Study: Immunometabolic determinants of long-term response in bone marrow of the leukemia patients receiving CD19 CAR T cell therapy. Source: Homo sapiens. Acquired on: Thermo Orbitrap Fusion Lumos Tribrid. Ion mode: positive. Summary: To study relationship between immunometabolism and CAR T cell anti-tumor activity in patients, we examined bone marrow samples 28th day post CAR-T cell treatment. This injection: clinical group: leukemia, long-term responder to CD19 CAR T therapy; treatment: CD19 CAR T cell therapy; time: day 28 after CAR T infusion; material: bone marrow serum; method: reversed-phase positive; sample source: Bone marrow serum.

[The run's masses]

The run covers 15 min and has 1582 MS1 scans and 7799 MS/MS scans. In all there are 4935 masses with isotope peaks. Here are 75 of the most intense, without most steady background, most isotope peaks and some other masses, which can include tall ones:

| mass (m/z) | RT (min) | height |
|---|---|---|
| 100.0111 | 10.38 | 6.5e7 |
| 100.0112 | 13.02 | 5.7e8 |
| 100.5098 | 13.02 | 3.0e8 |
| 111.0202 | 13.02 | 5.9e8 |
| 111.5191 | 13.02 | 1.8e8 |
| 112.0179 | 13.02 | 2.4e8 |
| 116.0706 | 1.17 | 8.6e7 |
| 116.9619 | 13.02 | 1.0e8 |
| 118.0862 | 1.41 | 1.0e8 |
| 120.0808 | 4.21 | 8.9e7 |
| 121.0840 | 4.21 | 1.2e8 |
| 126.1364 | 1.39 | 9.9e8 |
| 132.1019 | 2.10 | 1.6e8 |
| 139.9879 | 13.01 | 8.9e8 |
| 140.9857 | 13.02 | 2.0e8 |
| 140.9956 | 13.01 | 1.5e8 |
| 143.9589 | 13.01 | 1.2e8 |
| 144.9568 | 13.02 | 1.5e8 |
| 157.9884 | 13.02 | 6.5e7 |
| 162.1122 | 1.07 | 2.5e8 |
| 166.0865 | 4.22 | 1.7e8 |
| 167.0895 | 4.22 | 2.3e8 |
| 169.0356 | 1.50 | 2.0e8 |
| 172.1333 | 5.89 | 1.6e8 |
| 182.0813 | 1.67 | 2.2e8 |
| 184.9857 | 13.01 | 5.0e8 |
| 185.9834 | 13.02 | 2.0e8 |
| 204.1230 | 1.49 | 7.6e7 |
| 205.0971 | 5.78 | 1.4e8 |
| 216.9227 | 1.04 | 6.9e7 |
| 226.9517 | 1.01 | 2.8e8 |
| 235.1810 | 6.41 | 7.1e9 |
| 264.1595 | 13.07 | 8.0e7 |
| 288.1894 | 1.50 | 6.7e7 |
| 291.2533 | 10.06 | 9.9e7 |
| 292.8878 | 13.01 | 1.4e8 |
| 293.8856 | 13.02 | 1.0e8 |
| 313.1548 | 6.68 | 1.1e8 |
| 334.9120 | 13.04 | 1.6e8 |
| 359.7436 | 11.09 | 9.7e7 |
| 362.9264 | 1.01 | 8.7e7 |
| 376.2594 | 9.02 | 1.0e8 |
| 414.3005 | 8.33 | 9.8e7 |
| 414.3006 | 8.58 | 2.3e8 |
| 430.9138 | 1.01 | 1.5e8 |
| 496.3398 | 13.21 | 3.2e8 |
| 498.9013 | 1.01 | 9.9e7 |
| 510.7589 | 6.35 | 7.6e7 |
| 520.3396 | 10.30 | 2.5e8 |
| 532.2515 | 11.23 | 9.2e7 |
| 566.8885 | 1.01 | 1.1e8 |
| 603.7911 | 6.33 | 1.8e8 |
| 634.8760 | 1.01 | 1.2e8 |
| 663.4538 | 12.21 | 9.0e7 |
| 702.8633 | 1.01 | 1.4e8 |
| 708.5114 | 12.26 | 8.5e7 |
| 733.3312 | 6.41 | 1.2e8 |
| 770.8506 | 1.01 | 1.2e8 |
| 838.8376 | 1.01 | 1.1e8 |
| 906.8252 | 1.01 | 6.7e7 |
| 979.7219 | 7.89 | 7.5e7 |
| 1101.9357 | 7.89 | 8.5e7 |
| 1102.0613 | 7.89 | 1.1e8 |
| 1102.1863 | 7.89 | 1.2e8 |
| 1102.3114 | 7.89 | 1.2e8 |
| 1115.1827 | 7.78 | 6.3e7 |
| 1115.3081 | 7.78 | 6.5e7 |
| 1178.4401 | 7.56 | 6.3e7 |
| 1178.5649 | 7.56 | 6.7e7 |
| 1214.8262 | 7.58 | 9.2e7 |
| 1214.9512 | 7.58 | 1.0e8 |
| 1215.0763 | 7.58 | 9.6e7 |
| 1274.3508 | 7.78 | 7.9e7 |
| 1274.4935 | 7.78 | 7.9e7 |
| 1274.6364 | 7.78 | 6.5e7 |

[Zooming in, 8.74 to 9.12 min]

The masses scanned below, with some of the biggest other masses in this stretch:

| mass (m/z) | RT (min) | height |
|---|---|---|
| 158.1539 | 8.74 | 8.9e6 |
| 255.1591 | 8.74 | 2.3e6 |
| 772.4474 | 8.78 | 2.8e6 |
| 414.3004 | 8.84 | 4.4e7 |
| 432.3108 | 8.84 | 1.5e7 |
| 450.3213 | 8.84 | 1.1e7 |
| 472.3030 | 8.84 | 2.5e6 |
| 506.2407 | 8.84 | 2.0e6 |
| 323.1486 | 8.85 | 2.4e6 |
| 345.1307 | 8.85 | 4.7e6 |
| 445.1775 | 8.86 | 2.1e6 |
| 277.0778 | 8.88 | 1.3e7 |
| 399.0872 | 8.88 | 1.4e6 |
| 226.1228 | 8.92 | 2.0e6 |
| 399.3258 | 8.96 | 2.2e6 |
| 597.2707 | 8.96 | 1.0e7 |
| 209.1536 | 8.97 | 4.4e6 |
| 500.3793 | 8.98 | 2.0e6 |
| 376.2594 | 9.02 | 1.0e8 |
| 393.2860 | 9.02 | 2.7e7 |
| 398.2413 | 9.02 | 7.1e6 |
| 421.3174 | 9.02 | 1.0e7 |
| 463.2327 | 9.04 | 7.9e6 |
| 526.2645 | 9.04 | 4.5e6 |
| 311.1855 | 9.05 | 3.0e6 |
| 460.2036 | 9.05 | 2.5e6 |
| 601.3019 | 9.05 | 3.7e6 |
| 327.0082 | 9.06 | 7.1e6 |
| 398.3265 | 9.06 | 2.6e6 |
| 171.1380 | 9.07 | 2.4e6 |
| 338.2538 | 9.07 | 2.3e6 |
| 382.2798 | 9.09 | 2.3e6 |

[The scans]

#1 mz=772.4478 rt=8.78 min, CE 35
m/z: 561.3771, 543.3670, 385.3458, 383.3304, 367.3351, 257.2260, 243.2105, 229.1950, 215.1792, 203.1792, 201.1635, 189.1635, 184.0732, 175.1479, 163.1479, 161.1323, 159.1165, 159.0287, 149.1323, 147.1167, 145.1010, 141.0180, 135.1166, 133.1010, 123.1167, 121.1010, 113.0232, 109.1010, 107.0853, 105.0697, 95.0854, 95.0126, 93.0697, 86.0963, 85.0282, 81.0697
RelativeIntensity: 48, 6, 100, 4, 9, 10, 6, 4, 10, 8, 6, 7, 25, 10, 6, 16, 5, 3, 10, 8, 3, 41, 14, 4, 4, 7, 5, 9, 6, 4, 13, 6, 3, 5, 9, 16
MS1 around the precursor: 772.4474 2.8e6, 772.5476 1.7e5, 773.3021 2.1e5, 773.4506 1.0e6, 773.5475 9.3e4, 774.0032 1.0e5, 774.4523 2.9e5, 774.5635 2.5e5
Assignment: Likely formula C39H62O14 ([M+NH4]+, ion C39H66NO14+). (p = 0.92). Likely class: Steroids and steroid derivatives.
Peaks: m/z 81.0697 C6H9+; m/z 85.0282 C4H5O2+; m/z 95.0126 C5H3O2+; m/z 95.0854 C7H11+; m/z 107.0853 C8H11+; m/z 109.1010 C8H13+; m/z 113.0232 C5H5O3+; m/z 121.1010 C9H13+; m/z 123.1167 C9H15+; m/z 135.1166 C10H15+; m/z 141.0180 C6H5O4+; m/z 147.1167 C11H15+; m/z 149.1323 C11H17+; m/z 159.1165 C12H15+; m/z 161.1323 C12H17+; m/z 163.1479 C12H19+; m/z 175.1479 C13H19+; m/z 189.1635 C14H21+; m/z 201.1635 C15H21+; m/z 203.1792 C15H23+; m/z 215.1792 C16H23+; m/z 243.2105 C18H27+; m/z 257.2260 C19H29+; m/z 367.3351 C27H43+; m/z 383.3304 C27H43O+; m/z 385.3458 C27H45O+; m/z 543.3670 C33H51O6+; m/z 561.3771 C33H53O7+

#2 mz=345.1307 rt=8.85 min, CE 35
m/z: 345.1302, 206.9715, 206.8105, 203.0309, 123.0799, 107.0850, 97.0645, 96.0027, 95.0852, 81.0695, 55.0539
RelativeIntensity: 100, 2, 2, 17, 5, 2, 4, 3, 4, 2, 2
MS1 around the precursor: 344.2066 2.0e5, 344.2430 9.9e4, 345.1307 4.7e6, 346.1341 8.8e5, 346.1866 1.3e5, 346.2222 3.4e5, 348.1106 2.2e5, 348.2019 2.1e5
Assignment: Tentative composition C17H22NaO6+. (p = 0.50).
Peaks: m/z 55.0539 C4H7+; m/z 81.0695 C6H9+; m/z 95.0852 C7H11+; m/z 97.0645 C6H9O+; m/z 107.0850 C8H11+; m/z 123.0799 C8H11O+; m/z 203.0309 C9H8NaO4+; m/z 345.1302 C17H22NaO6+ precursor

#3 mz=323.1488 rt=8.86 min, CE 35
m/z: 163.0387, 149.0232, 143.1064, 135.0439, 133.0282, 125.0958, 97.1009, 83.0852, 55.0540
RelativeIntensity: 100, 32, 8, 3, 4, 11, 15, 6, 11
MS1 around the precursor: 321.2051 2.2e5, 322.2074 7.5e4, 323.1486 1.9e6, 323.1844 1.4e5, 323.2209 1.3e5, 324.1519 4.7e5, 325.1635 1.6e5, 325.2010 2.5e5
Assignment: Likely formula C17H22O6 ([M+H]+, ion C17H23O6+). (p = 0.95).
Peaks: m/z 55.0540 C4H7+; m/z 83.0852 C6H11+; m/z 97.1009 C7H13+; m/z 125.0958 C8H13O+; m/z 143.1064 C8H15O2+; m/z 149.0232 C8H5O3+; m/z 163.0387 C9H7O3+

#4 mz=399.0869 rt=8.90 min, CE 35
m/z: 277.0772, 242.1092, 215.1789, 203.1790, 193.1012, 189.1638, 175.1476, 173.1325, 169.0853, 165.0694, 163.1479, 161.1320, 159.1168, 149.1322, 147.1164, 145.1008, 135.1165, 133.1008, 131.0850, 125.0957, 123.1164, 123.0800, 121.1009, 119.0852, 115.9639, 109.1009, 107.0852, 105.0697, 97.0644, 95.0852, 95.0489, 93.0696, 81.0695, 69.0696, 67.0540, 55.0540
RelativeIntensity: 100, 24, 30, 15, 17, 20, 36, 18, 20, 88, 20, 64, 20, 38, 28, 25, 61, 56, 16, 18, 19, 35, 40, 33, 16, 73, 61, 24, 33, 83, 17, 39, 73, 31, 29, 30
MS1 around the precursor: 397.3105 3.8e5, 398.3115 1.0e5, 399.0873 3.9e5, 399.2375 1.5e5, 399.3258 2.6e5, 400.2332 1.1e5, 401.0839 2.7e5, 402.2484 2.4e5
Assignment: By mass alone: 169.0853 C9H13O3+, 163.1479 C12H19+, 161.1320 C12H17+, 159.1168 C12H15+, 149.1322 C11H17+, 147.1164 C11H15+, 145.1008 C11H13+, 135.1165 C10H15+, 133.1008 C10H13+, 131.0850 C10H11+, 125.0957 C8H13O+, 123.1164 C9H15+, 123.0800 C8H11O+, 121.1009 C9H13+, 119.0852 C9H11+, 109.1009 C8H13+, 107.0852 C8H11+, 105.0697 C8H9+, 97.0644 C6H9O+, 95.0852 C7H11+, 95.0489 C6H7O+, 93.0696 C7H9+, 81.0695 C6H9+, 69.0696 C5H9+, 67.0540 C5H7+, 55.0540 C4H7+. The spectrum may be mixed.

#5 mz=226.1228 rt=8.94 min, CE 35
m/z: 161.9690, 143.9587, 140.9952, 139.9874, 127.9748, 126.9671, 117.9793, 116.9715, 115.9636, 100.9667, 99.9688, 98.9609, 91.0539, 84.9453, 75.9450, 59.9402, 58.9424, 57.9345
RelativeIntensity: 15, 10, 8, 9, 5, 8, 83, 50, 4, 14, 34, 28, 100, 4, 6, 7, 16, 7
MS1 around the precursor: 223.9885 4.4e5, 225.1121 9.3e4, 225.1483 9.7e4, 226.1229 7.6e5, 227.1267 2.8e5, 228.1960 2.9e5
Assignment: Tentative composition C15H16NO+. The call may need more than this one scan. Much of the strong signal is not assigned to this ion.

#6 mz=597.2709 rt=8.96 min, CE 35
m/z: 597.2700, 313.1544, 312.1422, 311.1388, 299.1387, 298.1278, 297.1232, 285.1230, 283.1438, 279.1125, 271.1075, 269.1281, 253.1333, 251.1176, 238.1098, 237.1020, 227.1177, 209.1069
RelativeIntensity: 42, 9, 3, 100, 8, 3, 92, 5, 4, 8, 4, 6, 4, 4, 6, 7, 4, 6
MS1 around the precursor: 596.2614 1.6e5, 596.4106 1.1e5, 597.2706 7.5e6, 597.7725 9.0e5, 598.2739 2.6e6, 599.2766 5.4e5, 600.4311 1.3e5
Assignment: Composition C34H37N4O6+; not identified further. (p = 0.97). Likely class: Tetrapyrroles and derivatives.
Peaks: m/z 209.1069 C14H13N2+; m/z 237.1020 C15H13N2O+; m/z 253.1333 C16H17N2O+; m/z 269.1281 C16H17N2O2+; m/z 279.1125 C17H15N2O2+; m/z 283.1438 C17H19N2O2+; m/z 285.1230 C16H17N2O3+; m/z 297.1232 C17H17N2O3+; m/z 299.1387 C17H19N2O3+; m/z 311.1388 C18H19N2O3+; m/z 313.1544 C18H21N2O3+; m/z 597.2700 C34H37N4O6+ precursor

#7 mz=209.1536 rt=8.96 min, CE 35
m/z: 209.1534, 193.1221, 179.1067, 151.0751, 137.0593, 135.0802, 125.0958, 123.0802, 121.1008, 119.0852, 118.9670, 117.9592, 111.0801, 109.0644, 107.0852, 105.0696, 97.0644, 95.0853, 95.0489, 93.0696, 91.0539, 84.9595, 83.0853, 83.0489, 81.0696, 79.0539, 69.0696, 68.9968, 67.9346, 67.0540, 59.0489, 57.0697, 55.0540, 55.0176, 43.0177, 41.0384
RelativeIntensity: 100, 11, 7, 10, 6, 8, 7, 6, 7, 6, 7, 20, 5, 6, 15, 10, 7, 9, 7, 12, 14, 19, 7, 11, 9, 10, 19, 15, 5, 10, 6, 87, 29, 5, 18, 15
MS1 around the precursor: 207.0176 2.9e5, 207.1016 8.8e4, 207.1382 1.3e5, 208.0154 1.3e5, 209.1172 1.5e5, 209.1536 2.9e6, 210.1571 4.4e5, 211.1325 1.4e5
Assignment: Composition C13H21O2+; not identified further. (p = 0.99).
Peaks: m/z 41.0384 C3H5+; m/z 43.0177 C2H3O+; m/z 55.0176 C3H3O+; m/z 55.0540 C4H7+; m/z 57.0697 C4H9+; m/z 59.0489 C3H7O+; m/z 67.0540 C5H7+; m/z 68.9968 C3HO2+; m/z 69.0696 C5H9+; m/z 79.0539 C6H7+; m/z 81.0696 C6H9+; m/z 83.0489 C5H7O+; m/z 83.0853 C6H11+; m/z 91.0539 C7H7+; m/z 93.0696 C7H9+; m/z 95.0489 C6H7O+; m/z 95.0853 C7H11+; m/z 97.0644 C6H9O+; m/z 105.0696 C8H9+; m/z 107.0852 C8H11+; m/z 109.0644 C7H9O+; m/z 111.0801 C7H11O+ (C6H10O lost); m/z 119.0852 C9H11+ (C4H10O2 lost); m/z 121.1008 C9H13+ (C4H8O2 lost); m/z 123.0802 C8H11O+ (C5H10O lost); m/z 125.0958 C8H13O+ (C5H8O lost); m/z 135.0802 C9H11O+ (C4H10O lost); m/z 137.0593 C8H9O2+ (C5H12 lost); m/z 151.0751 C9H11O2+ (C4H10 lost); m/z 179.1067 C11H15O2+ (C2H6 lost); m/z 193.1221 C12H17O2+ (CH4 lost); m/z 209.1534 C13H21O2+ precursor

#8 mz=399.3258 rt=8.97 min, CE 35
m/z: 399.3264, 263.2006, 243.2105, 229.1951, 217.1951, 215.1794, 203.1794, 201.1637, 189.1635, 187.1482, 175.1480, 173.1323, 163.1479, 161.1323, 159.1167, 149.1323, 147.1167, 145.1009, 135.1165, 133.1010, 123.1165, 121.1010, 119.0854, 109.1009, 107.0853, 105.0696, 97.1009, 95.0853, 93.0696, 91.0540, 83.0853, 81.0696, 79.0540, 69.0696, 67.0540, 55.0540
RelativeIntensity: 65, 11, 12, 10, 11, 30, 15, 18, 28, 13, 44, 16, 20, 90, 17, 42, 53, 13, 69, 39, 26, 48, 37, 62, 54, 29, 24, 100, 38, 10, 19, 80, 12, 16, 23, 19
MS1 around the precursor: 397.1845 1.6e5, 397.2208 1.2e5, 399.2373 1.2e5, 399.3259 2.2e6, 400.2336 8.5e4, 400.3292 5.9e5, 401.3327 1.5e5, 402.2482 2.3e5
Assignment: Composition C27H43O2+; not identified further. (p = 1.00). Likely class: Steroids and steroid derivatives.
Peaks: m/z 55.0540 C4H7+; m/z 67.0540 C5H7+; m/z 69.0696 C5H9+; m/z 79.0540 C6H7+; m/z 81.0696 C6H9+; m/z 83.0853 C6H11+; m/z 91.0540 C7H7+; m/z 93.0696 C7H9+; m/z 95.0853 C7H11+; m/z 97.1009 C7H13+; m/z 105.0696 C8H9+; m/z 107.0853 C8H11+; m/z 109.1009 C8H13+; m/z 119.0854 C9H11+; m/z 121.1010 C9H13+; m/z 123.1165 C9H15+; m/z 133.1010 C10H13+; m/z 135.1165 C10H15+; m/z 145.1009 C11H13+; m/z 147.1167 C11H15+; m/z 149.1323 C11H17+; m/z 159.1167 C12H15+; m/z 161.1323 C12H17+; m/z 163.1479 C12H19+; m/z 173.1323 C13H17+; m/z 175.1480 C13H19+; m/z 187.1482 C14H19+; m/z 189.1635 C14H21+; m/z 201.1637 C15H21+; m/z 203.1794 C15H23+; m/z 215.1794 C16H23+; m/z 217.1951 C16H25+; m/z 229.1951 C17H25+; m/z 243.2105 C18H27+; m/z 263.2006 C17H27O2+; m/z 399.3264 C27H43O2+ precursor

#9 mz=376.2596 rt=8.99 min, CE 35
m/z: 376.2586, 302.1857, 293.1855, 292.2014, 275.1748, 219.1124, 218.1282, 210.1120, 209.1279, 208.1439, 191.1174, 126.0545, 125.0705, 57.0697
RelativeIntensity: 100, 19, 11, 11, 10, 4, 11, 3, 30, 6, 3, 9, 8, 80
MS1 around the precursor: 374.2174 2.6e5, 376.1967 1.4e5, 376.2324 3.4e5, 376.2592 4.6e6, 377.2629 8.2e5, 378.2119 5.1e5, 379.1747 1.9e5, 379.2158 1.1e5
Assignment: Composition C21H34N3O3+; not identified further. (p = 0.97). Likely class: Benzene and substituted derivatives.
Peaks: m/z 57.0697 C4H9+; m/z 125.0705 C6H9N2O+; m/z 126.0545 C6H8NO2+; m/z 208.1439 C11H18N3O+; m/z 209.1279 C11H17N2O2+; m/z 218.1282 C12H16N3O+; m/z 219.1124 C12H15N2O2+; m/z 275.1748 C16H23N2O2+; m/z 292.2014 C16H26N3O2+ (C5H8O lost); m/z 293.1855 C16H25N2O3+ (C5H9N lost); m/z 302.1857 C17H24N3O2+ (C4H10O lost); m/z 376.2586 C21H34N3O3+ precursor

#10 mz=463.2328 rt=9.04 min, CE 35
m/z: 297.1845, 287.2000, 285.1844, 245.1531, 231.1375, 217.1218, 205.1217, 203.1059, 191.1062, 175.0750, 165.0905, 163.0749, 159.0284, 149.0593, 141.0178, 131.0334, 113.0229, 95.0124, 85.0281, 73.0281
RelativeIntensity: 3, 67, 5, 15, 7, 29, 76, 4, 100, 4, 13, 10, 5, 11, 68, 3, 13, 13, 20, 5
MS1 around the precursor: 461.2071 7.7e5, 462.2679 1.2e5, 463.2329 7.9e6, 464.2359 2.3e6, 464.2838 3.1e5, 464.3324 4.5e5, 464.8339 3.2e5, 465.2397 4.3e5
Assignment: Composition C25H35O8+; not identified further. (p = 0.98).
Peaks: m/z 73.0281 C3H5O2+; m/z 85.0281 C4H5O2+; m/z 95.0124 C5H3O2+; m/z 113.0229 C5H5O3+; m/z 141.0178 C6H5O4+; m/z 149.0593 C9H9O2+; m/z 159.0284 C6H7O5+; m/z 163.0749 C10H11O2+; m/z 165.0905 C10H13O2+; m/z 191.1062 C12H15O2+; m/z 203.1059 C13H15O2+; m/z 205.1217 C13H17O2+; m/z 217.1218 C14H17O2+; m/z 231.1375 C15H19O2+; m/z 245.1531 C16H21O2+; m/z 285.1844 C19H25O2+; m/z 287.2000 C19H27O2+

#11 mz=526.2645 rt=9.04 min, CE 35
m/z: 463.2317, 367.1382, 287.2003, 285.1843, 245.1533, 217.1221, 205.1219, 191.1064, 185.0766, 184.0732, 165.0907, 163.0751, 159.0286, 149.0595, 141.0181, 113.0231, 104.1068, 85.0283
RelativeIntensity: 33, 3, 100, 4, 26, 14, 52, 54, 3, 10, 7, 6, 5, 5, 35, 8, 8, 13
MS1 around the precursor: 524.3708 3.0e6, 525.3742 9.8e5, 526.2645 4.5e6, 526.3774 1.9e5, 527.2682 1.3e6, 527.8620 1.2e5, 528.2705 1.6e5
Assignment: Tentative composition C26H40NO10+. (p = 0.88).
Peaks: m/z 85.0283 C4H5O2+; m/z 113.0231 C5H5O3+; m/z 141.0181 C6H5O4+; m/z 149.0595 C9H9O2+; m/z 159.0286 C6H7O5+; m/z 163.0751 C10H11O2+; m/z 165.0907 C10H13O2+; m/z 191.1064 C12H15O2+; m/z 205.1219 C13H17O2+; m/z 217.1221 C14H17O2+; m/z 245.1533 C16H21O2+; m/z 287.2003 C19H27O2+; m/z 463.2317 C25H35O8+ (CH5NO2 lost)

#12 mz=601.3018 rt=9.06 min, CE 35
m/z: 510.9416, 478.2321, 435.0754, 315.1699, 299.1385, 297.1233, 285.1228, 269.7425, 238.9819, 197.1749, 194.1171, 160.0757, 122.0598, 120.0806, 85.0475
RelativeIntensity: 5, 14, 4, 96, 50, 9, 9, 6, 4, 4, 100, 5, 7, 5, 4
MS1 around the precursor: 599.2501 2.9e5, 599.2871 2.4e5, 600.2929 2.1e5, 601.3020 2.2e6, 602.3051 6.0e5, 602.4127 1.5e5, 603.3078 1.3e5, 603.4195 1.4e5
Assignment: Likely formula C34H40N4O6 ([M+H]+, ion C34H41N4O6+). (p = 0.89).
Peaks: m/z 120.0806 C8H10N+; m/z 122.0598 C7H8NO+; m/z 160.0757 C10H10NO+; m/z 194.1171 C11H16NO2+; m/z 285.1228 C16H17N2O3+; m/z 297.1233 C17H17N2O3+; m/z 299.1385 C17H19N2O3+; m/z 315.1699 C18H23N2O3+; m/z 478.2321 C27H32N3O5+

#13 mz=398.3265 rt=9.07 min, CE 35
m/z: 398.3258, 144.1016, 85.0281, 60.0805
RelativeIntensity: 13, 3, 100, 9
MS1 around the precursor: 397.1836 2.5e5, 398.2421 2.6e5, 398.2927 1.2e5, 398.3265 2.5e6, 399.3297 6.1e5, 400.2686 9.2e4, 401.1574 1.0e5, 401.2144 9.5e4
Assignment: Composition C23H44NO4+; not identified further. (p = 1.00). Likely class: Fatty Acyls.
Peaks: m/z 60.0805 C3H10N+; m/z 85.0281 C4H5O2+; m/z 398.3258 C23H44NO4+ precursor

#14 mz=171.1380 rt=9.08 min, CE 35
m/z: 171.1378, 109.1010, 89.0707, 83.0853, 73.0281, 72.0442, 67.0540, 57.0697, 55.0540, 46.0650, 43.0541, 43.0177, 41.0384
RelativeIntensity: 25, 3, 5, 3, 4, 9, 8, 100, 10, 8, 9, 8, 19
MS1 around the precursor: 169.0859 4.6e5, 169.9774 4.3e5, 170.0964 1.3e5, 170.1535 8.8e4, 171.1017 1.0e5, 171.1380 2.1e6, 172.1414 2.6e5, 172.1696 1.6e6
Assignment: Likely formula C10H18O2 ([M+H]+, ion C10H19O2+). (p = 0.91).
Peaks: m/z 41.0384 C3H5+; m/z 43.0177 C2H3O+; m/z 43.0541 C3H7+; m/z 55.0540 C4H7+; m/z 57.0697 C4H9+; m/z 67.0540 C5H7+; m/z 171.1378 C10H19O2+ precursor

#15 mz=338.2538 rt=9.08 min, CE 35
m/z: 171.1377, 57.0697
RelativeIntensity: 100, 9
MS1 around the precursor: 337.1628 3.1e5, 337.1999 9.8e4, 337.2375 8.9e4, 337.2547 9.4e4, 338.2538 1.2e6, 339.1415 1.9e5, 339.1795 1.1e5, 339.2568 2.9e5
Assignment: Likely formula C16H32O6 ([M+NH4]+, ion C16H36NO6+). (p = 0.98).
Possible structures for C16H32O6 [M+NH4]+ (probability): 2-[2-[2-(2-hydroxyethoxy)ethoxy]ethoxy]ethyl octanoate, CCCCCCCC(=O)OCCOCCOCCOCCO 0.14; CCCCC(CC)C(=O)OCCOCCOCCOCCO 0.10; CCCC(CCC)C(=O)OCCOCCOCCOCCO (in silico) 0.03; other 0.73
Peaks: m/z 57.0697 C4H9+; m/z 171.1377 C10H19O2+

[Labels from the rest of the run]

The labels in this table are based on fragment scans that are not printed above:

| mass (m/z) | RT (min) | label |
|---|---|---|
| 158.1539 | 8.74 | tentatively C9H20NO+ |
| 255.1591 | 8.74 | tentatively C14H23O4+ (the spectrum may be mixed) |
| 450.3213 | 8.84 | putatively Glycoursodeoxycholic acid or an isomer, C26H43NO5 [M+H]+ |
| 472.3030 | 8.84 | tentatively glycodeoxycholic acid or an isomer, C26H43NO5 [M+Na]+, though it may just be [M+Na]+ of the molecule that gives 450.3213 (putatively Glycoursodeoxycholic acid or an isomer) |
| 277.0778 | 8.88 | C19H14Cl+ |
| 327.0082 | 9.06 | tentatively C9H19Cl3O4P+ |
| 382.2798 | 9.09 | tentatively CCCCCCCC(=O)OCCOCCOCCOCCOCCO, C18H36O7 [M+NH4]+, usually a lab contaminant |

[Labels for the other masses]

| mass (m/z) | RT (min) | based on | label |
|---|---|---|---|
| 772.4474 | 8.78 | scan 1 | probably C39H62O14 [M+NH4]+ |
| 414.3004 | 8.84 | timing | probably [M+H-2H2O]+ of the molecule that gives 450.3213 (putatively Glycoursodeoxycholic acid or an isomer) |
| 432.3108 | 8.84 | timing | probably [M+H-H2O]+ of the molecule that gives 450.3213 (putatively Glycoursodeoxycholic acid or an isomer) |
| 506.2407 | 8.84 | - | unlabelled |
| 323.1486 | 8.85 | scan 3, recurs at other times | probably C17H22O6 [M+H]+ (perhaps background, or a peak's tail) |
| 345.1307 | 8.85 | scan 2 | tentatively C17H22NaO6+ |
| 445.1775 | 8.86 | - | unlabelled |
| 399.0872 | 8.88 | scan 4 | unlabelled |
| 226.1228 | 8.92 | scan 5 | tentatively C15H16NO+ (the spectrum may be mixed) |
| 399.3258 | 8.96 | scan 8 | C27H43O2+ |
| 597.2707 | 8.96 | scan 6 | C34H37N4O6+ |
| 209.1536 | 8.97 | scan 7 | C13H21O2+ |
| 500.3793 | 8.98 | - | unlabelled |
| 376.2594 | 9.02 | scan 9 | C21H34N3O3+, which with 398.2413 and 393.2860 fits [M+H]+ of C21H33N3O3 |
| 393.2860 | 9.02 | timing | probably [M+NH4]+ of the molecule that gives 376.2594 (C21H33N3O3) |
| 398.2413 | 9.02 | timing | probably [M+Na]+ of the molecule that gives 376.2594 (C21H33N3O3) |
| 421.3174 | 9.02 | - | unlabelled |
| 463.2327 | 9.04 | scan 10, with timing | C25H35O8+, probably an in-source fragment of the molecule that gives 526.2645 (tentatively C26H40NO10+) |
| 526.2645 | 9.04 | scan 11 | tentatively C26H40NO10+ |
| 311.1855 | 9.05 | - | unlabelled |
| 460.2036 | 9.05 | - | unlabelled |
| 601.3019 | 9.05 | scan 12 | probably C34H40N4O6 [M+H]+ |
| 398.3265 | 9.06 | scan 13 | C23H44NO4+ |
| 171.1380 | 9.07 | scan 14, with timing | C10H19O2+, probably an in-source fragment of the molecule that gives 338.2538 (C16H32O6) |
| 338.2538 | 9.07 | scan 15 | probably C16H32O6 [M+NH4]+ |

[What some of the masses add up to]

- At 8.84 min, 3 masses probably come from one molecule, putatively Glycoursodeoxycholic acid or an isomer (C26H43NO5): 450.3213 [M+H]+, 432.3108 [M+H-H2O]+ and 414.3004 [M+H-2H2O]+.
- At 9.02 min, 3 masses probably come from one molecule, C21H33N3O3: 376.2594 [M+H]+, 398.2413 [M+Na]+ and 393.2860 [M+NH4]+.
- At 9.07 min, 2 masses probably come from one molecule, C16H32O6: 338.2538 [M+NH4]+ and 171.1380 fragment.